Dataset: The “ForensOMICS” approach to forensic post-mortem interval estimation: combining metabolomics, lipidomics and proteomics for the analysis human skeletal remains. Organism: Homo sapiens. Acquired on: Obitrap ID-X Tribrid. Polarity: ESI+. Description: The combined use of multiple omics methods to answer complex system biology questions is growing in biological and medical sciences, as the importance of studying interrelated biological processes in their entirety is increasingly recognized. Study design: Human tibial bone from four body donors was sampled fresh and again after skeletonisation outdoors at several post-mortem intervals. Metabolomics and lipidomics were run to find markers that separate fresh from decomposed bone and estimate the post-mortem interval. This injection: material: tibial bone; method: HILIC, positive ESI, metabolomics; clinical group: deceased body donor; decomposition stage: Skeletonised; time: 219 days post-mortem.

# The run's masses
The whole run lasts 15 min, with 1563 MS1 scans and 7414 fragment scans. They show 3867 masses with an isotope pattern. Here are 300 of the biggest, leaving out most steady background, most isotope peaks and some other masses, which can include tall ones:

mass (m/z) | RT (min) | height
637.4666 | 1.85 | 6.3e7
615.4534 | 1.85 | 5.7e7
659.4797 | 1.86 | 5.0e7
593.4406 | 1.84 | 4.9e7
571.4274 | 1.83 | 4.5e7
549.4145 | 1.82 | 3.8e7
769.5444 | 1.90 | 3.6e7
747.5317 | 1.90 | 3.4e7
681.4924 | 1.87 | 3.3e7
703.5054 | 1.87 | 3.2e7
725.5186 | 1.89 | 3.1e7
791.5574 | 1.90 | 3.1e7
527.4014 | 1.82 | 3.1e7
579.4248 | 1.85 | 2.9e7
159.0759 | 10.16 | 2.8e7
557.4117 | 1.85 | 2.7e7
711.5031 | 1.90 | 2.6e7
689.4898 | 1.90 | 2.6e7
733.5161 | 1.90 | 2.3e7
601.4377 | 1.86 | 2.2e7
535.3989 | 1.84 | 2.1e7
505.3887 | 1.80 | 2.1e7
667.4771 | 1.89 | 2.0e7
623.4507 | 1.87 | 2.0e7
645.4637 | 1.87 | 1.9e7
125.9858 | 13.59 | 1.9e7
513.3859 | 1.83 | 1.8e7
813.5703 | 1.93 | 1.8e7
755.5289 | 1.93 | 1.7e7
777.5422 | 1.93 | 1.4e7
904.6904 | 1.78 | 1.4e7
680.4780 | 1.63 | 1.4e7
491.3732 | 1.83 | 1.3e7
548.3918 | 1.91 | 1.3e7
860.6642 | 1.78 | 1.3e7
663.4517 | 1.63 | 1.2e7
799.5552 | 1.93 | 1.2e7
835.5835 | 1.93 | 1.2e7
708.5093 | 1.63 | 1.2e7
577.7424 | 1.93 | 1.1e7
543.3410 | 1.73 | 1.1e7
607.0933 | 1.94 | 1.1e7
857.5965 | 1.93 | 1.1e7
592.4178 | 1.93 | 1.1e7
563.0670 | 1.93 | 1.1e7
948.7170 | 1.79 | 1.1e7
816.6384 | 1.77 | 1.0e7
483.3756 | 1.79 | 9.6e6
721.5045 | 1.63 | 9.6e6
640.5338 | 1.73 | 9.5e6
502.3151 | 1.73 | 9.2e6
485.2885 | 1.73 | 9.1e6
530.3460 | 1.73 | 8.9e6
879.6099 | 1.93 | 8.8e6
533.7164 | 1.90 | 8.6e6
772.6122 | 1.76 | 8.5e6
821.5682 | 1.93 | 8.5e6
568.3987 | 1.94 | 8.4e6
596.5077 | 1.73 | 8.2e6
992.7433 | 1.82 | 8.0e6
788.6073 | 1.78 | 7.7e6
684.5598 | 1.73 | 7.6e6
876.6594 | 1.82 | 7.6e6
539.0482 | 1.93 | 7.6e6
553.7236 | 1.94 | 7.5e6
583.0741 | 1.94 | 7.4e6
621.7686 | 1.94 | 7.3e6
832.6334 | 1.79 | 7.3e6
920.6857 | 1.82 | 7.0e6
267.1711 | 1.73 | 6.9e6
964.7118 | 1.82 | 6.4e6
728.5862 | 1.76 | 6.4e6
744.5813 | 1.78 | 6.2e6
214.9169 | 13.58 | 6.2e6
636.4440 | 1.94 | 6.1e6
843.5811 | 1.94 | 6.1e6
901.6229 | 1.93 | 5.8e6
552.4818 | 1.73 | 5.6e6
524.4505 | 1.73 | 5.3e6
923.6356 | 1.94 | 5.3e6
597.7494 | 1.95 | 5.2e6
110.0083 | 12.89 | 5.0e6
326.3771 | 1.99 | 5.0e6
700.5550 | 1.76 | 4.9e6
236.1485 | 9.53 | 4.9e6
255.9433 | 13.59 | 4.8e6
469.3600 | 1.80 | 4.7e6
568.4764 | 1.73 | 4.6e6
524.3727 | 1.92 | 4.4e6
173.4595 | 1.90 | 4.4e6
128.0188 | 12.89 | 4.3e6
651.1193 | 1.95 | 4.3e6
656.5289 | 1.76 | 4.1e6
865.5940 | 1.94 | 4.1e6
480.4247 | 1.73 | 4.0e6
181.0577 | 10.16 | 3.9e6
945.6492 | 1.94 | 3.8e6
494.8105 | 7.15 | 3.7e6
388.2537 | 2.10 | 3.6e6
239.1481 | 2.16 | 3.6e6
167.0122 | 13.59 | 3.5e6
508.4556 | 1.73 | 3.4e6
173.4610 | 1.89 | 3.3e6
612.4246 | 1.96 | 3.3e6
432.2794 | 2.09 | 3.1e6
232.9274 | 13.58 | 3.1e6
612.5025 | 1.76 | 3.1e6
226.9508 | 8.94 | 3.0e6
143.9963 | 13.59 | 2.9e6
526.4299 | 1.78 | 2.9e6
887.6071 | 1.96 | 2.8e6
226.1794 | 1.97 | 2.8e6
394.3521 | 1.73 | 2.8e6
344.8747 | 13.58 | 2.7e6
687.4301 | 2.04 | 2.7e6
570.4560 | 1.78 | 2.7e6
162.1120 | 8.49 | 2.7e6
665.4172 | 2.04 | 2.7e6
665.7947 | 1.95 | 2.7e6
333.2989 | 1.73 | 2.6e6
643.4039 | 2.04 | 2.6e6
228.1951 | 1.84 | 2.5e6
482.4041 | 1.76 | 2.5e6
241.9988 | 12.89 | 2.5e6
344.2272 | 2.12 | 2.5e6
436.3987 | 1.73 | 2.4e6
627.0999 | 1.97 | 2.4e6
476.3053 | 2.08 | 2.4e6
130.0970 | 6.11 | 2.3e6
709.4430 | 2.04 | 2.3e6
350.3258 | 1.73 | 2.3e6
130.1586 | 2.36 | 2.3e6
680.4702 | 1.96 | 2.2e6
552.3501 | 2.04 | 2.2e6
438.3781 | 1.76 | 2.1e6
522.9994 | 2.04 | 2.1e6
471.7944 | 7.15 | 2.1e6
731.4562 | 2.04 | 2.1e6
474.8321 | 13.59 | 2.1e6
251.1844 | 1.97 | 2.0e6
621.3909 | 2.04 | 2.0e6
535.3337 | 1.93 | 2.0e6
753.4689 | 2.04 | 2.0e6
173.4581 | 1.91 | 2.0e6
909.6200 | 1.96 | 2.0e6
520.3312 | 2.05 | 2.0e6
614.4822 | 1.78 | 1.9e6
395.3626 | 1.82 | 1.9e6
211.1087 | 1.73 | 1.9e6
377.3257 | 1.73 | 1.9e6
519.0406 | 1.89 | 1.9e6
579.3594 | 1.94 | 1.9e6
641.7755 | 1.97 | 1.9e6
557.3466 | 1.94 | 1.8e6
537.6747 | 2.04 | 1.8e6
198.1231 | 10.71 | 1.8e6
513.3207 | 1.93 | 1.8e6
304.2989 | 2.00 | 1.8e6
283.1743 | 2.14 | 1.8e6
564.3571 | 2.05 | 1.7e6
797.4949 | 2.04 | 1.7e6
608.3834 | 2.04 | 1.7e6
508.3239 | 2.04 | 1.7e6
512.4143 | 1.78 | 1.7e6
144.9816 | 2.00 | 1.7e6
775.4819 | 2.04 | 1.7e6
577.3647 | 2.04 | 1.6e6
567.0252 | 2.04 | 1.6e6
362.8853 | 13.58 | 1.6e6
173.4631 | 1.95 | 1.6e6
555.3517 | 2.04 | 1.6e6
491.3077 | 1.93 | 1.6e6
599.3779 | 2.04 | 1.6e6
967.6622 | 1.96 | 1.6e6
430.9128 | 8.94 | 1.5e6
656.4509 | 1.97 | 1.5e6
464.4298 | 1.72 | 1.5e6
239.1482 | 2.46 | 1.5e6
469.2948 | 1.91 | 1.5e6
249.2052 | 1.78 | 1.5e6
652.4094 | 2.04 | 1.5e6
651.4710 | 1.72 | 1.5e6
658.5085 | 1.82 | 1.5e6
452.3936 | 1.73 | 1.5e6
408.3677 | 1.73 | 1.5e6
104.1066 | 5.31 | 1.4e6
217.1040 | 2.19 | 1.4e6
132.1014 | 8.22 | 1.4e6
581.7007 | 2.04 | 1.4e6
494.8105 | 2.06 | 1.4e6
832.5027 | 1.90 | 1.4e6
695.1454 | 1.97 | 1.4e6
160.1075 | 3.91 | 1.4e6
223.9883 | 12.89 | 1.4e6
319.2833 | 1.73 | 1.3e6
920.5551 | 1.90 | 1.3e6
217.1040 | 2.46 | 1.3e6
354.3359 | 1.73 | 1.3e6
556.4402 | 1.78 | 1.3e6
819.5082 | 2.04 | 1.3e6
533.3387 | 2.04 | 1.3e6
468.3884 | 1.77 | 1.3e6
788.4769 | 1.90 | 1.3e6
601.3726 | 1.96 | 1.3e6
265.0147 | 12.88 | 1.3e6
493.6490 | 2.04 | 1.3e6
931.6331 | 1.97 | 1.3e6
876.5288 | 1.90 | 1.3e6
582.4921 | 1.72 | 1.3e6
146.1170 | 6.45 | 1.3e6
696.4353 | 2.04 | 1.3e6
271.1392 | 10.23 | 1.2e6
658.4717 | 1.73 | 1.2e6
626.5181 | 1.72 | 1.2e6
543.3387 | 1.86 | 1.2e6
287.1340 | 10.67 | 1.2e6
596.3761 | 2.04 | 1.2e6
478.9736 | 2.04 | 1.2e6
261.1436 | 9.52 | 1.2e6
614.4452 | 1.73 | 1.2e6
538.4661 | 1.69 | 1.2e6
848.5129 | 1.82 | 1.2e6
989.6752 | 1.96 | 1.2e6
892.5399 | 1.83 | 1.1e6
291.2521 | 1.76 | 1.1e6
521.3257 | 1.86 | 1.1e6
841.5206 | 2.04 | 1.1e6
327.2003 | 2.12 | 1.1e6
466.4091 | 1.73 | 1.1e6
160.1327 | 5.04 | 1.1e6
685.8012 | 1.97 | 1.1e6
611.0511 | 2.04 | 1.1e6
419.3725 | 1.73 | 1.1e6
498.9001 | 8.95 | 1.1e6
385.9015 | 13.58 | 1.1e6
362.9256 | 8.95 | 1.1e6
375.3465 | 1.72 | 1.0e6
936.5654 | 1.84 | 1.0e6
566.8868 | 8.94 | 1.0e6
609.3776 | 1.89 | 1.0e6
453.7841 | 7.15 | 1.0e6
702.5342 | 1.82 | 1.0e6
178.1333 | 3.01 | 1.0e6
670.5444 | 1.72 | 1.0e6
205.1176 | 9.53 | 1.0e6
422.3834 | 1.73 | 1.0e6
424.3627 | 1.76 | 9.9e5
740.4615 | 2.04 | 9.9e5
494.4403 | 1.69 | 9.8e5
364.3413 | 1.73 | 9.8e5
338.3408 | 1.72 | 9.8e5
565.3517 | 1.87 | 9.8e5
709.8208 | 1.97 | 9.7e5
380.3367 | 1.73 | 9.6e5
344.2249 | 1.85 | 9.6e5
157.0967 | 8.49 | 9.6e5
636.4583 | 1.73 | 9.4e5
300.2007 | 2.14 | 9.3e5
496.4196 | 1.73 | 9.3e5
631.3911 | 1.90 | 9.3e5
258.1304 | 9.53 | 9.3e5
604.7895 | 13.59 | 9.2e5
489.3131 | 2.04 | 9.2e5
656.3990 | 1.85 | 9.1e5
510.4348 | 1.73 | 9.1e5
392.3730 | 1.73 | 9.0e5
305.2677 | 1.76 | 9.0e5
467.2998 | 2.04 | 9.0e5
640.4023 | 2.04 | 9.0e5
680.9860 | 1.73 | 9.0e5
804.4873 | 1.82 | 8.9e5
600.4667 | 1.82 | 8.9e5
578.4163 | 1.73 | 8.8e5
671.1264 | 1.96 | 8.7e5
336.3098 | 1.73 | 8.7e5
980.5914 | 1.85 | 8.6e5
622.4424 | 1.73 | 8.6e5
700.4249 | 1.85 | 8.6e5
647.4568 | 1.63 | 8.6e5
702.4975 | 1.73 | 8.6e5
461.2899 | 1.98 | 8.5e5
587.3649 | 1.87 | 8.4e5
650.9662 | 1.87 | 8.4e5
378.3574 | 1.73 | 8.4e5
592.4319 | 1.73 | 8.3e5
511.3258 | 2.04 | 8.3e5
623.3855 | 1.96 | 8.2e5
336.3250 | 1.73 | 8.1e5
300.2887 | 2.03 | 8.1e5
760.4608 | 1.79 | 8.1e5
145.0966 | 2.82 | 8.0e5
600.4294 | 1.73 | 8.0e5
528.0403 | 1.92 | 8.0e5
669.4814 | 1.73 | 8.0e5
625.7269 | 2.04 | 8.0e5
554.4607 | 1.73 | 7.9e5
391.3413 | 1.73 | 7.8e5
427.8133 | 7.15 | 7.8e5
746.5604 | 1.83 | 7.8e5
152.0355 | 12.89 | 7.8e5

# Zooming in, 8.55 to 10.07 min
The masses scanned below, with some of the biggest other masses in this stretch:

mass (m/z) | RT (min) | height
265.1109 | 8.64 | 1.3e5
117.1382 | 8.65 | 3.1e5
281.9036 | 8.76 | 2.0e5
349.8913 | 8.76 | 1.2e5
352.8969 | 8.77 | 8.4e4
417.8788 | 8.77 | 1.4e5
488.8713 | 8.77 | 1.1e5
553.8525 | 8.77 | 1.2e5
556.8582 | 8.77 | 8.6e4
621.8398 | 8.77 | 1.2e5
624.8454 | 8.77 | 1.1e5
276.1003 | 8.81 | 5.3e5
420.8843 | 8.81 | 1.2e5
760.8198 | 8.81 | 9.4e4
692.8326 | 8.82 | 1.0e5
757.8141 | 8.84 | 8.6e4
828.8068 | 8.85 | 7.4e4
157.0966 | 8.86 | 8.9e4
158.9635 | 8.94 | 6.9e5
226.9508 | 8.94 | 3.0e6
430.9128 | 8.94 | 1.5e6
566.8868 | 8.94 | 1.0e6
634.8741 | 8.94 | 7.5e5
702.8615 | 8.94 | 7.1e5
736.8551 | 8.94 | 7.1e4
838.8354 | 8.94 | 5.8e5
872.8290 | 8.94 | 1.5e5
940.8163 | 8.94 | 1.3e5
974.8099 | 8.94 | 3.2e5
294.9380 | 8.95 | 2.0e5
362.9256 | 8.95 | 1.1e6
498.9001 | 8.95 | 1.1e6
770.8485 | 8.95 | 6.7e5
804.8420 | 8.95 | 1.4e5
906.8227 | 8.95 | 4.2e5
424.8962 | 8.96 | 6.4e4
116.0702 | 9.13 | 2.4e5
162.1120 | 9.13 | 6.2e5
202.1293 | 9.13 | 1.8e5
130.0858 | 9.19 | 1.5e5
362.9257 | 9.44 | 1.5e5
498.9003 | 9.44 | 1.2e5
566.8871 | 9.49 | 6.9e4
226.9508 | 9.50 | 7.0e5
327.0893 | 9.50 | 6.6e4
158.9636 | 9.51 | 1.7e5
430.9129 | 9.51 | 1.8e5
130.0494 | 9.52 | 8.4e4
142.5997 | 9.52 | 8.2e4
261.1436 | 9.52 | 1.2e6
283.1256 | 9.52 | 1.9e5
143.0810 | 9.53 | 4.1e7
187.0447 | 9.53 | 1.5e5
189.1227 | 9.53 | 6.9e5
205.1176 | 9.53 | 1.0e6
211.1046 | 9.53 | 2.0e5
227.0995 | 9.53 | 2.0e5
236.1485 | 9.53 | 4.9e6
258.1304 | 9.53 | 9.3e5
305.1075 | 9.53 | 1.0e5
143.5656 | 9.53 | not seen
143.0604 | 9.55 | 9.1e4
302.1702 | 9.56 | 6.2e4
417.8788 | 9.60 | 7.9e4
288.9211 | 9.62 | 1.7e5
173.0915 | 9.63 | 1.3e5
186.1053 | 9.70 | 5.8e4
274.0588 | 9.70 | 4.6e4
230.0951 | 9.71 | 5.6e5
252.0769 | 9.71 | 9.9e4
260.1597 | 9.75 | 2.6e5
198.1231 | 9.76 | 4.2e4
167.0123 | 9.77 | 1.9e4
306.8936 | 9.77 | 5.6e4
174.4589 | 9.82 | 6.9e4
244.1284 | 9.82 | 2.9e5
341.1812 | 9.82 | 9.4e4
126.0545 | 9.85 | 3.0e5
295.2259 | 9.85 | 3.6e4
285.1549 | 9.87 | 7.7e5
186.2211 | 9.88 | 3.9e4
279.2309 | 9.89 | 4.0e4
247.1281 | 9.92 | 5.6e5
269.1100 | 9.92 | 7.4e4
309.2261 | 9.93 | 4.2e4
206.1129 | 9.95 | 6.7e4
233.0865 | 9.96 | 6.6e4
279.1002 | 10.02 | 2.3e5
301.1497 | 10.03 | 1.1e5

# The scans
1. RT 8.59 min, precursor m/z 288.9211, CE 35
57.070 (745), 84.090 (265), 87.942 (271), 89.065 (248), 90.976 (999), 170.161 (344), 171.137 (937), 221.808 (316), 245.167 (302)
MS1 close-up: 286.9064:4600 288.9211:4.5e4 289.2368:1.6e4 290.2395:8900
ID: Unassigned.

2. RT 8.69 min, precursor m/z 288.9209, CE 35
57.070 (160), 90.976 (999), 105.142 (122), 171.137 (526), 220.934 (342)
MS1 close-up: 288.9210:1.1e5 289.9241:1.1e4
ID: Unassigned.

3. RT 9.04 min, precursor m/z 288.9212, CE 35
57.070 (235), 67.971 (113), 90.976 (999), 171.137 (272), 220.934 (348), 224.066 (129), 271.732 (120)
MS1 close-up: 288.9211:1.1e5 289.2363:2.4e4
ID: No annotation.

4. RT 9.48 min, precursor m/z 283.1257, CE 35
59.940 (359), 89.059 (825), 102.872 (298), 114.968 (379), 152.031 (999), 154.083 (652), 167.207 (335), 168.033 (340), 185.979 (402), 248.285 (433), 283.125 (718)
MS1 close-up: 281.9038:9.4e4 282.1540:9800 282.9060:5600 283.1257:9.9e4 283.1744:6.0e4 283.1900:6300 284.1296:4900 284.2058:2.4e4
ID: The ion is C11H20N2NaO5+. A better scan would help confirm this.

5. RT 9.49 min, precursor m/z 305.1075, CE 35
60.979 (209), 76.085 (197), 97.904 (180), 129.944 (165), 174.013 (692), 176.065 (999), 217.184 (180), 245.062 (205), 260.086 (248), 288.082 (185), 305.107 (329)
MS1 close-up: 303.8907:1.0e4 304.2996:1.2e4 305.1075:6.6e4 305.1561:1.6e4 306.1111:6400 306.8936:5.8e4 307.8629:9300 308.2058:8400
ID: Appears at about the same time as scan 4, and together they fit one molecule, C11H20N2O5, as [M+Na]+ there and [M+2Na-H]+ here. From this scan alone: Neutral losses: CH3NO to 260.086, C5H7NO3 to 176.065. Candidate ion formulas, none certain: C12H22N2O3PS+ 0.63. If right, neutral C12H21N2O3PS, [M+H]+.

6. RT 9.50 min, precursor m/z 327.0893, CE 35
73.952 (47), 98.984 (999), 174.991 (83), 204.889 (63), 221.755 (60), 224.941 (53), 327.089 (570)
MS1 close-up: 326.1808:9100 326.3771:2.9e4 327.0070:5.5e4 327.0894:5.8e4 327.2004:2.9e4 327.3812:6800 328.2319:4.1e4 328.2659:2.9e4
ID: Tentative composition C12H21N2NaO3PS+. The spectrum may be mixed.

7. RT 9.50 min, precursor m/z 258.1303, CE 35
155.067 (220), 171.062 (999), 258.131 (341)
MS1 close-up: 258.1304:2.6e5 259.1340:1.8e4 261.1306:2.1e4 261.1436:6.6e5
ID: The ion is C10H21NNaO5+.
Peak formulas, by exact mass: 155.067 C6H12NaO3+; 171.062 C6H12NaO4+ loss of C4H9NO; 258.131 precursor

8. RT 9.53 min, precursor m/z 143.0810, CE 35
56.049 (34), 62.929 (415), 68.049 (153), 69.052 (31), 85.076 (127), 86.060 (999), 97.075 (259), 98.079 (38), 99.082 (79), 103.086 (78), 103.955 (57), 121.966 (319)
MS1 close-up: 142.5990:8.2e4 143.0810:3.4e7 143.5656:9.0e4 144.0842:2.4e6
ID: The ion is C6H11N2O2+.
Peak formulas, by exact mass: 68.049 C4H6N+ loss of C2H5NO2; 85.076 C4H9N2+ loss of C2H2O2; 86.060 C4H8NO+ loss of C2H3NO; 97.075 C5H9N2+ loss of CH2O2

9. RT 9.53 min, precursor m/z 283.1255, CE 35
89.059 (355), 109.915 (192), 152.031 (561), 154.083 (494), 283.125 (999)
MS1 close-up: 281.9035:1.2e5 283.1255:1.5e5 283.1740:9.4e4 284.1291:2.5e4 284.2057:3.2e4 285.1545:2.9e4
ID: Likely formula C11H20N2O5 ([M+Na]+, ion C11H20N2NaO5+). Class: Carboxylic acids and derivatives.
Ranked candidates for C11H20N2O5 [M+Na]+: gamma-Glutamylleucine, CC(C)CC(NC(=O)CCC(N)C(=O)O)C(=O)O (0.13); something else (0.87)
Peak formulas, by exact mass: 89.059 C4H9O2+; 152.031 C5H7NNaO3+; 154.083 C6H13NNaO2+; 283.125 precursor

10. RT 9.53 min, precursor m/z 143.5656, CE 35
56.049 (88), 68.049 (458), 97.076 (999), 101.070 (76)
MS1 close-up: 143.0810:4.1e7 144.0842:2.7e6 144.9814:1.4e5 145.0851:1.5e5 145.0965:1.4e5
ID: Not annotated.

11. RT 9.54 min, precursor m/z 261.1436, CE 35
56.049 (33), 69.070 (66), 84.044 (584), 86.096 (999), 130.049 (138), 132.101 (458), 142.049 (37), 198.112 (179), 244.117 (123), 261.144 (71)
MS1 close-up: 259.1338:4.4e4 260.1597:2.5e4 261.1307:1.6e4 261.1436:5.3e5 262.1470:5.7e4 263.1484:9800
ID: Comes out with scan 9, and the two masses fit one molecule, C11H20N2O5, as [M+Na]+ there and [M+H]+ here. [M+H]+ of gamma-Glutamylleucine (C11H20N2O5); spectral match. CC(C)CC(N=C(O)CCC(N)C(=O)O)C(=O)O No standard was run, so an isomer is possible.
Peak formulas, by exact mass: 56.049 C3H6N+; 84.044 C4H6NO+; 86.096 C5H12N+; 130.049 C5H8NO3+; 132.101 C6H14NO2+; 142.049 C6H8NO3+; 198.112 C10H16NO3+ loss of CH5NO2; 244.117 C11H18NO5+ loss of NH3; 261.144 precursor

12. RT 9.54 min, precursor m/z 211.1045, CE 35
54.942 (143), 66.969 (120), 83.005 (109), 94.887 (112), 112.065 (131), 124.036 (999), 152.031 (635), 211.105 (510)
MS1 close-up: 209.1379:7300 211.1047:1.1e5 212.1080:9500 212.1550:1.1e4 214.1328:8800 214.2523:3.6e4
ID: Likely formula C8H16N2O3 ([M+Na]+, ion C8H16N2NaO3+). Class: Carboxylic acids and derivatives. A better scan would help confirm this.
Ranked candidates for C8H16N2O3 [M+Na]+: DIBOA tetrahexose, C[N+](C)(C)C(CCC(N)=O)C(=O)[O-] (0.23); something else (0.77)
Peak formulas, by exact mass: 124.036 C4H7NNaO2+ loss of C4H9NO; 152.031 C5H7NNaO3+ loss of C3H9N; 211.105 precursor

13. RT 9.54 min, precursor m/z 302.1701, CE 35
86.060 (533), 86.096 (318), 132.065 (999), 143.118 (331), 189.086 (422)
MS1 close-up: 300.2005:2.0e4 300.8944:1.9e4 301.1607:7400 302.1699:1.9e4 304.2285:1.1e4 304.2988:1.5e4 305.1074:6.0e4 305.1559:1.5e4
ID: Likely formula C13H23N3O5 ([M+H]+, ion C13H24N3O5+). Class: Carboxylic acids and derivatives.
Ranked candidates for C13H23N3O5 [M+H]+: CCC(C)C(N)C(=O)NCC(=O)N1CC(O)CC1C(=O)O (in silico) (0.07); CC(C)CC(N)C(=O)NCC(=O)N1CC(O)CC1C(=O)O (in silico) (0.07); something else (0.86)
Peak formulas, by exact mass: 86.060 C4H8NO+; 86.096 C5H12N+; 132.065 C5H10NO3+; 143.118 C7H15N2O+; 189.086 C7H13N2O4+

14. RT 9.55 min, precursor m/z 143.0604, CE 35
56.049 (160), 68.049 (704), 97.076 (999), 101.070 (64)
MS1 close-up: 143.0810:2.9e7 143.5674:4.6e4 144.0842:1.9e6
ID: Not annotated. The spectrum may be mixed.

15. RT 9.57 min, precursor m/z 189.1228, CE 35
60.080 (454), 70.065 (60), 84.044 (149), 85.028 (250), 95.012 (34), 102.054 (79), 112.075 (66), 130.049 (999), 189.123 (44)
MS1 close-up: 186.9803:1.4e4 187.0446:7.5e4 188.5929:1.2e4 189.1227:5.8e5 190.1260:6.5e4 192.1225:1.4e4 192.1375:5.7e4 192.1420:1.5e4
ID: Comes out with scan 12, and the two masses fit one molecule, C8H16N2O3, as [M+Na]+ there and [M+H]+ here. That would make the ion C8H17N2O3+.
Peak formulas, by exact mass: 60.080 C3H10N+; 70.065 C4H8N+; 84.044 C4H6NO+; 85.028 C4H5O2+; 102.054 C4H8NO2+ loss of C4H9NO; 112.075 C6H10NO+ loss of C2H7NO2; 130.049 C5H8NO3+ loss of C3H9N; 189.123 precursor

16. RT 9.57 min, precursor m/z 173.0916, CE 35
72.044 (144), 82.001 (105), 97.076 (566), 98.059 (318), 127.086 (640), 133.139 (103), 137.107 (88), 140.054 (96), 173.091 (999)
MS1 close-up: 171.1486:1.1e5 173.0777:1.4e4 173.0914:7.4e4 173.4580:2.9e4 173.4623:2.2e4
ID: Likely formula C7H12N2O3 ([M+H]+, ion C7H13N2O3+). Class: Carboxylic acids and derivatives.
Peak formulas, by exact mass: 72.044 C3H6NO+; 97.076 C5H9N2+ loss of C2H4O3; 98.059 C5H8NO+ loss of C2H5NO2; 127.086 C6H11N2O+ loss of CH2O2; 173.091 precursor

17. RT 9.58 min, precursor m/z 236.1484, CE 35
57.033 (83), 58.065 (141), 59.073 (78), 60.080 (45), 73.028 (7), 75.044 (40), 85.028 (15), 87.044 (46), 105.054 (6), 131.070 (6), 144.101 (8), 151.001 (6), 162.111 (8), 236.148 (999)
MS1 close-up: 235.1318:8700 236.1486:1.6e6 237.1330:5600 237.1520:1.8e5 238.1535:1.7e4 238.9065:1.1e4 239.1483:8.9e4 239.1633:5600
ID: The ion is C10H22NO5+. Class: Carboxylic acids and derivatives.
Peak formulas, by exact mass: 57.033 C3H5O+; 58.065 C3H8N+; 60.080 C3H10N+; 73.028 C3H5O2+; 75.044 C3H7O2+; 85.028 C4H5O2+; 87.044 C4H7O2+; 105.054 C4H9O3+; 131.070 C6H11O3+; 144.101 C7H14NO2+ loss of C3H8O3; 162.111 C7H16NO3+ loss of C3H6O2; 236.148 precursor

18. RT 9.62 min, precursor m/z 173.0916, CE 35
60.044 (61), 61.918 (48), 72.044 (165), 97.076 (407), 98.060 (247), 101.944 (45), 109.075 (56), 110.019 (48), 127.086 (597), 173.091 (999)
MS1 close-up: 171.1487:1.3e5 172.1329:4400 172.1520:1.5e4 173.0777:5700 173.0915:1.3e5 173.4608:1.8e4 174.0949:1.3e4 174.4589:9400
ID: Likely formula C7H12N2O3 ([M+H]+, ion C7H13N2O3+). Class: Carboxylic acids and derivatives.
Peak formulas, by exact mass: 60.044 C2H6NO+; 72.044 C3H6NO+; 97.076 C5H9N2+ loss of C2H4O3; 98.060 C5H8NO+ loss of C2H5NO2; 109.075 C6H9N2+ loss of CH2O2 + H2O; 127.086 C6H11N2O+ loss of CH2O2; 173.091 precursor

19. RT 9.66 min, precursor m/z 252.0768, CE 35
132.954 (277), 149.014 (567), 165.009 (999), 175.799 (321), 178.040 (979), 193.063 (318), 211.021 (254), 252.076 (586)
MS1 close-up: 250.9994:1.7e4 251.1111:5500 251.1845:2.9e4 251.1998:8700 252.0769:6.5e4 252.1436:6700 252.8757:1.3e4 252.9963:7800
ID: Likely Ergothioneine, C[N+](C)(C)C(Cc1cnc([S-])[nH]1)C(=O)O (C9H15N3O2S, [M+Na]+). Class: Carboxylic acids and derivatives. Another ion of the same compound would help confirm this.
Peak formulas, by exact mass: 149.014 C5H6N2NaS+; 165.009 C5H6N2NaOS+ loss of C4H9NO; 178.040 C6H9N3NaS+ loss of C3H6O2; 252.076 precursor

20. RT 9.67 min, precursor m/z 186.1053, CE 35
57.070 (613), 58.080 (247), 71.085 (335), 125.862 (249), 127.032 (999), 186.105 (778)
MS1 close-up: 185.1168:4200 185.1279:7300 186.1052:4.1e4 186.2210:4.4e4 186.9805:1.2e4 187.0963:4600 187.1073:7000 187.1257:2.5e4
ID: Tentative composition C8H16N3S+. Possibly formed in the source. The spectrum may be mixed.
Peak formulas, by exact mass: 57.070 C4H9+; 71.085 C5H11+; 127.032 C5H7N2S+ loss of C3H9N; 186.105 precursor

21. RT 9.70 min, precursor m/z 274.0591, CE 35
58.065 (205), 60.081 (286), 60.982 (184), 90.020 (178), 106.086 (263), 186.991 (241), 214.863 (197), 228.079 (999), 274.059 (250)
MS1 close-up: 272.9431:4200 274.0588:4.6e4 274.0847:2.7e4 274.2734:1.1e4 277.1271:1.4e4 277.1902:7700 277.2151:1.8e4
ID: Elutes with scan 19, and together they fit one molecule, C9H15N3O2S, as [M+Na]+ there and [M+2Na-H]+ here. From this scan alone: Unknown.

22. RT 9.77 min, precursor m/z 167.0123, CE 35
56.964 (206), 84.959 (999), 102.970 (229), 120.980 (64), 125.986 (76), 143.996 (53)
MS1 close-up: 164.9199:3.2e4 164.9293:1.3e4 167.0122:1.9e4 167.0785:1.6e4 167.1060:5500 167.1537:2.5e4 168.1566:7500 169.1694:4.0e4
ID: Likely inorganic or metal-containing ion. The spectrum may be mixed.

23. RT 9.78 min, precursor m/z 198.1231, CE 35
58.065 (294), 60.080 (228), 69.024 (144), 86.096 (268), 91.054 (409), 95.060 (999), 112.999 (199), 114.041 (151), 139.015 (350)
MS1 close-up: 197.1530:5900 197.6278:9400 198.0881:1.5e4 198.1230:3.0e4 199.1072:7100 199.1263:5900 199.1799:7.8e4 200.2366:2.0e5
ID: Tentative composition C9H16N3O2+.
Ranked candidates for C9H15N3O2 [M+H]+: Hercynine, C[N+](C)(C)C(Cc1cnc[nH]1)C(=O)[O-] (0.20); something else (0.80)
Peak formulas, by exact mass: 58.065 C3H8N+; 60.080 C3H10N+; 86.096 C5H12N+; 91.054 C7H7+; 95.060 C5H7N2+

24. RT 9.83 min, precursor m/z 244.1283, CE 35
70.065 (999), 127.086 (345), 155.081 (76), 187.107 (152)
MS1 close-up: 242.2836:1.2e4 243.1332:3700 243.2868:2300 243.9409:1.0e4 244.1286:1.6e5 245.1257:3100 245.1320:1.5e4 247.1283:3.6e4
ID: The ion is C10H18N3O4+.
Peak formulas, by exact mass: 70.065 C4H8N+; 127.086 C6H11N2O+; 155.081 C7H11N2O2+ loss of C3H7NO2; 187.107 C8H15N2O3+ loss of C2H3NO

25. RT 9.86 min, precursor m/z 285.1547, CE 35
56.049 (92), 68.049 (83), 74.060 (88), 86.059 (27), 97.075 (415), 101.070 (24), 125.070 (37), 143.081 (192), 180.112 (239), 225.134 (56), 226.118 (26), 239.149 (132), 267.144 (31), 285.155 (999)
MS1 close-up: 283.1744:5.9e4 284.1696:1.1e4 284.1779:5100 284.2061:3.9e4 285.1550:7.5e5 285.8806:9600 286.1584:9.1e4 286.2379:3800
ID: Likely formula C12H20N4O4 ([M+H]+, ion C12H21N4O4+). Class: Carboxylic acids and derivatives.
Peak formulas, by exact mass: 56.049 C3H6N+; 68.049 C4H6N+; 74.060 C3H8NO+; 86.059 C4H8NO+; 97.075 C5H9N2+; 101.070 C4H9N2O+; 125.070 C6H9N2O+; 143.081 C6H11N2O2+; 180.112 C9H14N3O+; 225.134 C10H17N4O2+ loss of C2H4O2; 226.118 C10H16N3O3+ loss of C2H5NO; 239.149 C11H19N4O2+ loss of CH2O2; 267.144 C12H19N4O3+ loss of H2O; 285.155 precursor

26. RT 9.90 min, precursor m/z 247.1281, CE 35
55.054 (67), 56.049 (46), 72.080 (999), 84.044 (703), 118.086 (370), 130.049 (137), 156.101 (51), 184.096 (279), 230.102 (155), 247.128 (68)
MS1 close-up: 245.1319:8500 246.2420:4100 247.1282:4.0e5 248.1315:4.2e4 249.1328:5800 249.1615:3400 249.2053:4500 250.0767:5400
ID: Likely gamma-glutamylvaline, CC(C)C(NC(=O)CCC(N)C(=O)O)C(=O)O (C10H18N2O5, [M+H]+). Class: Carboxylic acids and derivatives.
Ranked candidates for C10H18N2O5 [M+H]+: gamma-glutamylvaline, CC(C)C(NC(=O)CCC(N)C(=O)O)C(=O)O (0.71); 2-amino-5-[[(1S)-1-carboxybutyl]amino]-5-oxopentanoic acid, CCCC(NC(=O)CCC(N)C(=O)O)C(=O)O (0.04); something else (0.25)
Peak formulas, by exact mass: 55.054 C4H7+; 56.049 C3H6N+; 72.080 C4H10N+ valine immonium; 84.044 C4H6NO+; 118.086 C5H12NO2+ (piece *NC(C(=O)O)C(C)C); 130.049 C5H8NO3+ (piece *C(=O)CCC(N)C(=O)O); 156.101 C8H14NO2+ loss of C2H5NO3; 184.096 C9H14NO3+ loss of CH5NO2; 230.102 C10H16NO5+ loss of NH3; 247.128 precursor

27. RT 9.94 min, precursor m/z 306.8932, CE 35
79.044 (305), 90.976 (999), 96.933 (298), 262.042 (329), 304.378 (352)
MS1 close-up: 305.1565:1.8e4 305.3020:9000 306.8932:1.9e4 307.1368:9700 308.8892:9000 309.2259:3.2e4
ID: Likely inorganic or metal-containing ion. A better scan would help confirm this.

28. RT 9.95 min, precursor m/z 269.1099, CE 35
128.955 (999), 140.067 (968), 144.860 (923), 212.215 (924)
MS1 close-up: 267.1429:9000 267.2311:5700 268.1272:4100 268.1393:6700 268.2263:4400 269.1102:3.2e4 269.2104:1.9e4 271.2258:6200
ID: Comes out with scan 26, and together they fit one molecule, C10H18N2O5, as [M+H]+ there and [M+Na]+ here. The ion is then C10H18N2NaO5+.

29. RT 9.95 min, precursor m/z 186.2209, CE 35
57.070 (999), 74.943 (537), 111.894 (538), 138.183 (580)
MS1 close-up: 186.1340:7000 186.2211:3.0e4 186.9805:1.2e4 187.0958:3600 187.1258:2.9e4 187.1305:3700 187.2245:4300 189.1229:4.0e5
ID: The ion is C12H28N+. Some main peaks are unassigned, so the spectrum may be mixed.

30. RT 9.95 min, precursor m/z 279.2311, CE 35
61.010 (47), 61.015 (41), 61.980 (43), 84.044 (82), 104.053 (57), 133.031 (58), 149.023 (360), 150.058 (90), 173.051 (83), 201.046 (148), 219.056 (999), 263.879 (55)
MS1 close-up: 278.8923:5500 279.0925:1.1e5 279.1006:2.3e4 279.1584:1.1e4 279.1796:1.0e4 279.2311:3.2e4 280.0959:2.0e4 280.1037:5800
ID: The ion is C18H31O2+. A better scan would help confirm this. Some main peaks are unassigned, so the spectrum may be mixed. The spectrum may be mixed.

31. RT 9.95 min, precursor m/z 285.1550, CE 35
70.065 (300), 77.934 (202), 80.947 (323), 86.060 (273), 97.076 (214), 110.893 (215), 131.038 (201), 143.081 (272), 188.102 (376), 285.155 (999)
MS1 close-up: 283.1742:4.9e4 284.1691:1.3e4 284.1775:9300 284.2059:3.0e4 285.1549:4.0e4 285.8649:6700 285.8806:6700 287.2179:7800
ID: The ion is C12H21N4O4+. Class: Carboxylic acids and derivatives. A better scan would help confirm this.
Peak formulas, by exact mass: 70.065 C4H8N+; 86.060 C4H8NO+; 97.076 C5H9N2+; 143.081 C6H11N2O2+; 188.102 C7H14N3O3+ loss of C5H7NO; 285.155 precursor

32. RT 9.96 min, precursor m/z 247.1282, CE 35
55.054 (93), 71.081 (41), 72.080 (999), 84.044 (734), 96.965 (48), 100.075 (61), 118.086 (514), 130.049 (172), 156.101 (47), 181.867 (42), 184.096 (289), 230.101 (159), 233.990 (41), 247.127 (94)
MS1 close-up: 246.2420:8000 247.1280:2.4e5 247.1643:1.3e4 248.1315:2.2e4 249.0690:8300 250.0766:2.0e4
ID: Likely gamma-glutamylvaline, CC(C)C(NC(=O)CCC(N)C(=O)O)C(=O)O (C10H18N2O5, [M+H]+).
Ranked candidates for C10H18N2O5 [M+H]+: gamma-glutamylvaline, CC(C)C(NC(=O)CCC(N)C(=O)O)C(=O)O (0.71); 2-amino-5-[[(1S)-1-carboxybutyl]amino]-5-oxopentanoic acid, CCCC(NC(=O)CCC(N)C(=O)O)C(=O)O (0.04); something else (0.25)
Peak formulas, by exact mass: 55.054 C4H7+; 72.080 C4H10N+ valine immonium; 84.044 C4H6NO+; 100.075 C5H10NO+; 118.086 C5H12NO2+ (piece *NC(C(=O)O)C(C)C); 130.049 C5H8NO3+ (piece *C(=O)CCC(N)C(=O)O); 156.101 C8H14NO2+ loss of C2H5NO3; 184.096 C9H14NO3+ loss of CH5NO2; 230.101 C10H16NO5+ loss of NH3; 247.127 precursor

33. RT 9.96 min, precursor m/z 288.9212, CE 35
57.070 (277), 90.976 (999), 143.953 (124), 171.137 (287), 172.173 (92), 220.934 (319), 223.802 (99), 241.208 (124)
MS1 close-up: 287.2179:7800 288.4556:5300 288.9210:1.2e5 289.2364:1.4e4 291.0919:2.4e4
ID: Not annotated.

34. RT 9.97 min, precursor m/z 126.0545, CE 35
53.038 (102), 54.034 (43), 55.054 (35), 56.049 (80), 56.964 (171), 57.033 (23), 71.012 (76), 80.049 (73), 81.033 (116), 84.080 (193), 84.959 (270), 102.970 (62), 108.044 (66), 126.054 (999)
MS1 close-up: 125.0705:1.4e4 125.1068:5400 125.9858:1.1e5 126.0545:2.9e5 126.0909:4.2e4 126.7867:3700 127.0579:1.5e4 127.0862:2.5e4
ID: Likely formula C6H7NO2 ([M+H]+, ion C6H8NO2+).

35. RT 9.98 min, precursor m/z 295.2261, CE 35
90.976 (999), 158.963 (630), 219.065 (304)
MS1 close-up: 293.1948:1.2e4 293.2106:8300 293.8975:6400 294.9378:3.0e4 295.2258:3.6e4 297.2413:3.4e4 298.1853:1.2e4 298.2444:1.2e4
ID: Tentative composition C18H31O3+. A better scan would help confirm this. Some main peaks are unassigned, so the spectrum may be mixed.

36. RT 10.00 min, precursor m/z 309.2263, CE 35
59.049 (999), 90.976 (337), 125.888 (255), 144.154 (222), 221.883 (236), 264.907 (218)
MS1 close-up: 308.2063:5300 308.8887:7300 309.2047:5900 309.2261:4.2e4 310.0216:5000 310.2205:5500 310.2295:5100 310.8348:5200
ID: Tentative composition C15H33O6+. A better scan would help confirm this. Some main peaks are unassigned, so the spectrum may be mixed.

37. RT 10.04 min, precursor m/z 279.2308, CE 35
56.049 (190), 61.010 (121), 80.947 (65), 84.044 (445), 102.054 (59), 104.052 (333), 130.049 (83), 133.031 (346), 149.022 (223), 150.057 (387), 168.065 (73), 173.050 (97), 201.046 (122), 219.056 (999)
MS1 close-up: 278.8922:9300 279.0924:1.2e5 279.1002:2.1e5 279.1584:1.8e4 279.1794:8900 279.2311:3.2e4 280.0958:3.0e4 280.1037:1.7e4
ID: The ion is C18H31O2+. A better scan would help confirm this. Some main peaks are unassigned, so the spectrum may be mixed. The spectrum may be mixed.

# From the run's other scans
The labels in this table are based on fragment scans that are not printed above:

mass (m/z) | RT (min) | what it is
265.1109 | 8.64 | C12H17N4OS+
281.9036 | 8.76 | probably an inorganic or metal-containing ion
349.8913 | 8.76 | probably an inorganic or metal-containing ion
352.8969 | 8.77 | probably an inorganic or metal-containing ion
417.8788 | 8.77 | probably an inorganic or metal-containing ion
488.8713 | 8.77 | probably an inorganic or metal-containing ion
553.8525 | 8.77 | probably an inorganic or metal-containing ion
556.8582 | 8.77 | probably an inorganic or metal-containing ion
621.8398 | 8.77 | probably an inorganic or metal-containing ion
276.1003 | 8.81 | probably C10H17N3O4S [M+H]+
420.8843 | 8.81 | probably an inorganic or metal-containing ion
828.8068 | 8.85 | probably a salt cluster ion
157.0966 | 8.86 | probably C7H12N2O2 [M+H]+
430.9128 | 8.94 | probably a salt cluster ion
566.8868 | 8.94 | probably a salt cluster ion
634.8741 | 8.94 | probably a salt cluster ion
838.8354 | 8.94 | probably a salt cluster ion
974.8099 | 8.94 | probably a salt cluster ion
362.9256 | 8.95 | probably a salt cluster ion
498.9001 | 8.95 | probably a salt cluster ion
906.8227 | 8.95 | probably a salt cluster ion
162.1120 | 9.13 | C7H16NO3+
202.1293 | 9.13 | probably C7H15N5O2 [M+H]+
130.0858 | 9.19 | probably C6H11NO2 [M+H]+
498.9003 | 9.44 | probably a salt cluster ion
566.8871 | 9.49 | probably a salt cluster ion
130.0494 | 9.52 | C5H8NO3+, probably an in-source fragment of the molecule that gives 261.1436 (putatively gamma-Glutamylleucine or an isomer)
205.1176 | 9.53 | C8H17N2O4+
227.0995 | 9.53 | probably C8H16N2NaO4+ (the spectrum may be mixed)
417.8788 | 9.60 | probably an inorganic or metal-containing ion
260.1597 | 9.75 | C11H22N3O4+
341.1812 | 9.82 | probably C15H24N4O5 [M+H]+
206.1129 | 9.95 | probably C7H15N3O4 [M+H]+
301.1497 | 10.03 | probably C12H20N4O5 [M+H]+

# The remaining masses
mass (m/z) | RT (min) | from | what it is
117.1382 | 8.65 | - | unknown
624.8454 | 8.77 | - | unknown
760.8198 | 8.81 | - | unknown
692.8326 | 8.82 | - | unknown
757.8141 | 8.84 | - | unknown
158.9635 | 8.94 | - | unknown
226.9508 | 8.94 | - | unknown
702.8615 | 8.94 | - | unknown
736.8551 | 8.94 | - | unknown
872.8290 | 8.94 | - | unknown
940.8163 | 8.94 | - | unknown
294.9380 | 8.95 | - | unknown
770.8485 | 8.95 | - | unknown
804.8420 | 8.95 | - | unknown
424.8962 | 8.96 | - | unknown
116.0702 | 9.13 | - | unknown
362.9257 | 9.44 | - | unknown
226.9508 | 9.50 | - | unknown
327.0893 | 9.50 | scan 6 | tentatively C12H21N2NaO3PS+ (the spectrum may be mixed)
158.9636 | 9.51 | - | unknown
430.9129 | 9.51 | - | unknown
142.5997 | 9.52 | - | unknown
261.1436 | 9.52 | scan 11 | putatively gamma-Glutamylleucine or an isomer, C11H20N2O5 [M+H]+
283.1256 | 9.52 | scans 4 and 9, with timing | probably [M+Na]+ of the molecule that gives 261.1436 (putatively gamma-Glutamylleucine or an isomer)
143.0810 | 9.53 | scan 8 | C6H11N2O2+
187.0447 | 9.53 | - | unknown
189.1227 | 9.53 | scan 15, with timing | probably [M+H]+ of the molecule that gives 211.1046 (C8H16N2O3)
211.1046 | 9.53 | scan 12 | probably C8H16N2O3 [M+Na]+
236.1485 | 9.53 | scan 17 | C10H22NO5+
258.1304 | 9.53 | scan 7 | C10H21NNaO5+
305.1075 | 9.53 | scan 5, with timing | probably [M+2Na-H]+ of the molecule that gives 261.1436 (putatively gamma-Glutamylleucine or an isomer)
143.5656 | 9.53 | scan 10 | unknown
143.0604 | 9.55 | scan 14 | unknown
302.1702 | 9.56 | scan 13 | probably C13H23N3O5 [M+H]+
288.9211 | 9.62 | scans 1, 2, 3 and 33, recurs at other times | unknown (perhaps background, or a peak's tail)
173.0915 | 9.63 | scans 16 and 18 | probably C7H12N2O3 [M+H]+
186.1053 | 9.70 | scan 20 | tentatively C8H16N3S+ (the spectrum may be mixed)
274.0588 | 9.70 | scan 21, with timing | probably [M+2Na-H]+ of the molecule that gives 252.0769 (likely Ergothioneine)
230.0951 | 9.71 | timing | probably [M+H]+ of the molecule that gives 252.0769 (likely Ergothioneine)
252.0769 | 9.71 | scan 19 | likely Ergothioneine, C9H15N3O2S [M+Na]+
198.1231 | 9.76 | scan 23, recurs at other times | tentatively C9H16N3O2+ (perhaps background, or a peak's tail)
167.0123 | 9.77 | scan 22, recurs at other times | probably an inorganic or metal-containing ion (perhaps background, or a peak's tail)
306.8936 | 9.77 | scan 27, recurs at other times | probably an inorganic or metal-containing ion (perhaps background, or a peak's tail)
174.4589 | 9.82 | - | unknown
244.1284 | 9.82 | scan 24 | C10H18N3O4+
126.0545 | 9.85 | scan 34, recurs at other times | probably C6H7NO2 [M+H]+ (perhaps background, or a peak's tail)
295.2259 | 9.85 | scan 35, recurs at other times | tentatively C18H31O3+ (the spectrum may be mixed) (perhaps background, or a peak's tail)
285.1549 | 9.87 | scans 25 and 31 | probably C12H20N4O4 [M+H]+
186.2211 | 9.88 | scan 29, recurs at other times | probably C12H28N+ (the spectrum may be mixed) (perhaps background, or a peak's tail)
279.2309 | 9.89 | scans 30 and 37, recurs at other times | probably C18H31O2+ (the spectrum may be mixed) (perhaps background, or a peak's tail)
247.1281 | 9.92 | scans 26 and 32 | likely gamma-glutamylvaline, C10H18N2O5 [M+H]+
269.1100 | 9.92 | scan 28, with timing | probably [M+Na]+ of the molecule that gives 247.1281 (likely gamma-glutamylvaline)
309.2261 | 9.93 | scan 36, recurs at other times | tentatively C15H33O6+ (the spectrum may be mixed) (perhaps background, or a peak's tail)
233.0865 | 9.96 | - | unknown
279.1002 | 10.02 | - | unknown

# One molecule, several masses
- At 9.52 min, 4 masses probably come from one molecule, putatively gamma-Glutamylleucine or an isomer (C11H20N2O5): 261.1436 [M+H]+, 283.1256 [M+Na]+, 305.1075 [M+2Na-H]+ and 130.0494 fragment.
- At 9.53 min, 2 masses probably come from one molecule, C8H16N2O3: 211.1046 [M+Na]+ and 189.1227 [M+H]+.
- At 9.71 min, 3 masses probably come from one molecule, likely Ergothioneine (C9H15N3O2S): 252.0769 [M+Na]+, 230.0951 [M+H]+ and 274.0588 [M+2Na-H]+.
- At 9.92 min, 2 masses probably come from one molecule, likely gamma-glutamylvaline (C10H18N2O5): 247.1281 [M+H]+ and 269.1100 [M+Na]+.